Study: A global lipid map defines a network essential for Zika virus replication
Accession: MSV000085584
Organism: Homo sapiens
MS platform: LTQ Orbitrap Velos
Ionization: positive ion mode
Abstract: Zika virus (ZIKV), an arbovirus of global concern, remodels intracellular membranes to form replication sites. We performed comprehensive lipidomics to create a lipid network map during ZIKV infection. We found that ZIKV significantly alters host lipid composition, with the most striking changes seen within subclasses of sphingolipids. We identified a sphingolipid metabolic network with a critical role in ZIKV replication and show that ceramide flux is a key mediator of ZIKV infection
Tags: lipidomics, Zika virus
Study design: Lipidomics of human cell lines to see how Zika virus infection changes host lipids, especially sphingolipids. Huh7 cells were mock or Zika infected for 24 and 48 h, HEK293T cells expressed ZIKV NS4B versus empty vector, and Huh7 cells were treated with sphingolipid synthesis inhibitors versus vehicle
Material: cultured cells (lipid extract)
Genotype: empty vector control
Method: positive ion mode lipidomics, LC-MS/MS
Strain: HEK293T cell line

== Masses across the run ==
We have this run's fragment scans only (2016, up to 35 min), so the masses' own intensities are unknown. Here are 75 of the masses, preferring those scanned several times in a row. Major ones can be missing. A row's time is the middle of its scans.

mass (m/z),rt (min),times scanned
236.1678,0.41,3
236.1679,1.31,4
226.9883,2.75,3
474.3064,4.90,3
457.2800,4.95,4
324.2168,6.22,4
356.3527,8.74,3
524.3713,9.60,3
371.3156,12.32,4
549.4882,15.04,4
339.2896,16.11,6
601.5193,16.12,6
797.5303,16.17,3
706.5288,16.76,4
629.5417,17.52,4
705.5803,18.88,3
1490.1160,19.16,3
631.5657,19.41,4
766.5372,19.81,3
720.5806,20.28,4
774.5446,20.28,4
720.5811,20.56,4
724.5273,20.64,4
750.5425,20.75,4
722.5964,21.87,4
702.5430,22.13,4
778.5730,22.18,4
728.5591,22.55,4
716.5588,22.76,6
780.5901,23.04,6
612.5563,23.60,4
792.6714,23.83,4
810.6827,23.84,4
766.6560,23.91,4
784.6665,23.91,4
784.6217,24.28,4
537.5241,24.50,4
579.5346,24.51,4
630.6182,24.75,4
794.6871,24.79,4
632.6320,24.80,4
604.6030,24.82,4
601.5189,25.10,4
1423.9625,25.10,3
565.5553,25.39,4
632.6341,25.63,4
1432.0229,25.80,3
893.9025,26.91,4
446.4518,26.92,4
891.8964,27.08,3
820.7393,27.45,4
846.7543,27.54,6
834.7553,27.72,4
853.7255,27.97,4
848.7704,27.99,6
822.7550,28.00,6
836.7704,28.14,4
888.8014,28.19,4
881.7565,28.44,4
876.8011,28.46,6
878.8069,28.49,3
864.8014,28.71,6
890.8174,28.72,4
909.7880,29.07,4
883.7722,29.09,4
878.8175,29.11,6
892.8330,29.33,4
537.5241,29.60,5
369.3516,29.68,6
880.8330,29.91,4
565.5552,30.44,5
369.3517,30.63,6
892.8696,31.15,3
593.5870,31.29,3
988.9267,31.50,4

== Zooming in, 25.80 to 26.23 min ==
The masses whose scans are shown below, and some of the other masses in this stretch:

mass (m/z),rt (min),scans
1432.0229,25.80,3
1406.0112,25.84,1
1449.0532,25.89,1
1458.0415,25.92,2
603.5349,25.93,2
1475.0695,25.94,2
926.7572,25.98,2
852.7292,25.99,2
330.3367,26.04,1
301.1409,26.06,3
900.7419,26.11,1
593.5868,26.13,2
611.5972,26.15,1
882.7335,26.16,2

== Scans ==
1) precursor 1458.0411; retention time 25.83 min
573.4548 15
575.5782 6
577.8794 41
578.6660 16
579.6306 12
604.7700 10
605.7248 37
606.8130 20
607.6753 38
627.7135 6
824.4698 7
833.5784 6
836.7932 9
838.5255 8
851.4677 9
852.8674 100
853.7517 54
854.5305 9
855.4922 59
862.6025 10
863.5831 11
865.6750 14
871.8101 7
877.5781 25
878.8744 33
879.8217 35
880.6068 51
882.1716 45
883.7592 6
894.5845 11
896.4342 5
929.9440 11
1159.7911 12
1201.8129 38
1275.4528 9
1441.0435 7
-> Ion formula probably C81H151O17P2+. Another ion of the same compound would help confirm this. Much of the strong signal is not assigned to this ion.

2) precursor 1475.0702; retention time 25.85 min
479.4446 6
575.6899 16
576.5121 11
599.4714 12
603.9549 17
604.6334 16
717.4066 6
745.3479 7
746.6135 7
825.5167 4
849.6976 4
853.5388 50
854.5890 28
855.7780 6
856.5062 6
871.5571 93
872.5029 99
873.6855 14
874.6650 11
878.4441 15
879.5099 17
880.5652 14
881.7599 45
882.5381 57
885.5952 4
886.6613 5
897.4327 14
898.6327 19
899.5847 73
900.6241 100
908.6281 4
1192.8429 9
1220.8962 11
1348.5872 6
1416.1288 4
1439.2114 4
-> Ion formula probably C81H154NO17P2+. A better scan would help confirm this. Much of the strong signal is not assigned to this ion.

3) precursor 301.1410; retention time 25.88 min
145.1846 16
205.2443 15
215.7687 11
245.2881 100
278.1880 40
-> Ion formula probably C16H22NaO4+. A better scan would help confirm this.

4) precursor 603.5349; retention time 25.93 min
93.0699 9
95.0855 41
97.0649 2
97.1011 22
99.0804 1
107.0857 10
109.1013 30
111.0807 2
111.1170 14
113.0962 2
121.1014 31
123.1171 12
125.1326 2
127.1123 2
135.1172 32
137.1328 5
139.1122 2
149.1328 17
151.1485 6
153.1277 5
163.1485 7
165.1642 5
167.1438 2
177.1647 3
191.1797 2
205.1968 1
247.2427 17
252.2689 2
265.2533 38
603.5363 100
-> Ion C39H71O4+, likely [M+H-H2O]+ of C39H72O5; structure open. Class: Glycerolipids.
Annotated peaks: 603.5363: C39H71O4+ precursor; 265.2533: C18H33O+; 247.2427: C18H31+; 191.1797: C14H23+; 177.1647: C13H21+; 167.1438: C11H19O+; 165.1642: C12H21+; 163.1485: C12H19+; 153.1277: C10H17O+; 151.1485: C11H19+; 149.1328: C11H17+; 139.1122: C9H15O+; 137.1328: C10H17+; 135.1172: C10H15+; 125.1326: C9H17+; 123.1171: C9H15+; 121.1014: C9H13+; 113.0962: C7H13O+; 111.1170: C8H15+; 111.0807: C7H11O+; 109.1013: C8H13+; 107.0857: C8H11+; 97.1011: C7H13+; 97.0649: C6H9O+; 95.0855: C7H11+; 93.0699: C7H9+

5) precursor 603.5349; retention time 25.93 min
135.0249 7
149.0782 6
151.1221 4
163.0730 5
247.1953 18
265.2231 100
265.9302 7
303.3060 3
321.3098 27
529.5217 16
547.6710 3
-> Ion formula probably C39H71O4+. A better scan would help confirm this. Much of the strong signal is not assigned to this ion.

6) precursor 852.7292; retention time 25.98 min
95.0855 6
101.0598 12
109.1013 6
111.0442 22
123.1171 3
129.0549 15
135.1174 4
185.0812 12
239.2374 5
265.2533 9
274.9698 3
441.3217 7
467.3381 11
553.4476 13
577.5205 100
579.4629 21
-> Ion formula probably C51H98NO8+.
Annotated peaks: 579.4629: C35H63O6+; 577.5205: C37H69O4+; 553.4476: C33H61O6+; 467.3381: C27H47O6+; 441.3217: C25H45O6+; 265.2533: C18H33O+; 239.2374: C16H31O+; 185.0812: C9H13O4+; 129.0549: C6H9O3+; 111.0442: C6H7O2+; 109.1013: C8H13+; 101.0598: C5H9O2+; 95.0855: C7H11+

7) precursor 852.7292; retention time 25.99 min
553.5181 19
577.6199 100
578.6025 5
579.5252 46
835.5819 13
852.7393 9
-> The ion is C51H98NO8+. A better scan would help confirm this.

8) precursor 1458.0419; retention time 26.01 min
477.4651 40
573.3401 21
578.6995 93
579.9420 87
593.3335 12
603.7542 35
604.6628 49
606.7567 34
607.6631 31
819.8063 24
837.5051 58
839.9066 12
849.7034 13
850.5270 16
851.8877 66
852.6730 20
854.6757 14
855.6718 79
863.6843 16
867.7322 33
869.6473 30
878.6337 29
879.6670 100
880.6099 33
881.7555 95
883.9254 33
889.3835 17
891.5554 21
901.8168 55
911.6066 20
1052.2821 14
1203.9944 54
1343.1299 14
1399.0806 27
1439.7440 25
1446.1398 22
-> Ion formula probably C81H151O17P2+. Another ion of the same compound would help confirm this.

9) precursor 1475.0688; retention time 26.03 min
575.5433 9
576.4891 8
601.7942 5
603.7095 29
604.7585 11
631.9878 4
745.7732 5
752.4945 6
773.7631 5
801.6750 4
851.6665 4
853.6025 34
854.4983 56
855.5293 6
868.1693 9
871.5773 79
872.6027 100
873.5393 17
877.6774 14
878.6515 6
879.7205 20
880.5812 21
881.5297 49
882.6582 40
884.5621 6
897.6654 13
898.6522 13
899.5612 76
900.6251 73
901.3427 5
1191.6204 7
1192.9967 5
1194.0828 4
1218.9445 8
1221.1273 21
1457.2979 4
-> Ion formula probably C81H154NO17P2+. Much of the strong signal is not assigned to this ion.

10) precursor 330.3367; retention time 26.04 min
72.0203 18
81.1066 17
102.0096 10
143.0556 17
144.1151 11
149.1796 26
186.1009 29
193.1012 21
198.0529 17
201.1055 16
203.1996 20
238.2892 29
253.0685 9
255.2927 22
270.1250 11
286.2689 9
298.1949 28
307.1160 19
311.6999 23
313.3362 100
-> Ion formula probably C20H44NO2+.

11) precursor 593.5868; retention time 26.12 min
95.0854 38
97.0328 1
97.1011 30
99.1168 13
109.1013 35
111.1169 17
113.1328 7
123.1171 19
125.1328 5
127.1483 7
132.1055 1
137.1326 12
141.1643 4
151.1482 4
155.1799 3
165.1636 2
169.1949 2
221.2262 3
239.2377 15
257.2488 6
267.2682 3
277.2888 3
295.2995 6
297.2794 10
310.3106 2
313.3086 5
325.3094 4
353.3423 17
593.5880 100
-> Ion formula probably C39H77O3+. Another ion of the same compound would help confirm this.
Annotated peaks: 593.5880: C39H77O3+ precursor; 353.3423: C23H45O2+; 297.2794: C19H37O2+; 295.2995: C20H39O+; 277.2888: C20H37+; 267.2682: C18H35O+; 257.2488: C16H33O2+; 239.2377: C16H31O+; 221.2262: C16H29+; 169.1949: C12H25+; 165.1636: C12H21+; 155.1799: C11H23+; 151.1482: C11H19+; 141.1643: C10H21+; 137.1326: C10H17+; 127.1483: C9H19+; 125.1328: C9H17+; 123.1171: C9H15+; 113.1328: C8H17+; 111.1169: C8H15+; 109.1013: C8H13+; 99.1168: C7H15+; 97.1011: C7H13+; 95.0854: C7H11+

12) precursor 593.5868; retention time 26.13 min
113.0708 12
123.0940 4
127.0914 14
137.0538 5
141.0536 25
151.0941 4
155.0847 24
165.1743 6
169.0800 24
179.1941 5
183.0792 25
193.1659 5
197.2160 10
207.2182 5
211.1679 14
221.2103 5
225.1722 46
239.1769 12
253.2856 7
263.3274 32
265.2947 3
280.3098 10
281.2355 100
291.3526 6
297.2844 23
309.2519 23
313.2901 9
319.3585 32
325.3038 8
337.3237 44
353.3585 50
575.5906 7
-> Ion formula probably C39H77O3+. Another ion of the same compound would help confirm this. Much of the strong signal is not assigned to this ion.

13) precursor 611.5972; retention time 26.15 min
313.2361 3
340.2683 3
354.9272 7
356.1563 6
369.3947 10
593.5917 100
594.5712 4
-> Ion formula probably C39H79O4+.

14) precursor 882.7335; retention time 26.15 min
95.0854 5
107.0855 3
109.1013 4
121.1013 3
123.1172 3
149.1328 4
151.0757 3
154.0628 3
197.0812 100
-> Likely Ubiquinol, COc1c(O)c(C)c(CC=C(C)CCC=C(C)CCC=C(C)CCC=C(C)CCC=C(C)CCC=C(C)CCC=C(C)CCC=C(C)CCC=C(C)CCC=C(C)C)c(O)c1OC (C59H92O4, [M+NH4]+). Class: Prenol lipids.
Candidates for C59H92O4 [M+NH4]+, with the chance of each: Ubiquinol, COc1c(O)c(C)c(CC=C(C)CCC=C(C)CCC=C(C)CCC=C(C)CCC=C(C)CCC=C(C)CCC=C(C)CCC=C(C)CCC=C(C)CCC=C(C)C)c(O)c1OC: 0.73; something else: 0.27
Annotated peaks: 197.0812: C10H13O4+ from *Cc1c(C)c(O)c(OC)c(OC)c1O; 149.1328: C11H17+; 109.1013: C8H13+; 95.0854: C7H11+

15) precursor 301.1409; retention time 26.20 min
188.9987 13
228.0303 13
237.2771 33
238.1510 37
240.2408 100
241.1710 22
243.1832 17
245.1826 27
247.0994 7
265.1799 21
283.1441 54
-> Ion formula probably C16H22NaO4+. A better scan would help confirm this. Much of the strong signal is not assigned to this ion.

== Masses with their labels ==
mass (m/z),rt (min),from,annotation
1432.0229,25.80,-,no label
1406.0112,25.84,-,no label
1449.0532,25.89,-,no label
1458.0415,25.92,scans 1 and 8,tentatively C81H151O17P2+ (the spectrum may be mixed)
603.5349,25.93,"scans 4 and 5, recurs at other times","probably C39H72O5 [M+H-H2O]+ (perhaps background, or a peak's tail)"
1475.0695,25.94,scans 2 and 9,tentatively C81H154NO17P2+ (the spectrum may be mixed)
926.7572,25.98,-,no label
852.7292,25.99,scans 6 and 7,tentatively C51H98NO8+
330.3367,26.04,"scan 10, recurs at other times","tentatively C20H44NO2+ (perhaps background, or a peak's tail)"
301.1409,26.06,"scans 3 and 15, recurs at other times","tentatively C16H22NaO4+ (perhaps background, or a peak's tail)"
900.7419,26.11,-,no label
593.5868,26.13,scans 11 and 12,tentatively C39H77O3+
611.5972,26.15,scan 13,tentatively C39H79O4+
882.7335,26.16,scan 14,"likely Ubiquinol, C59H92O4 [M+NH4]+"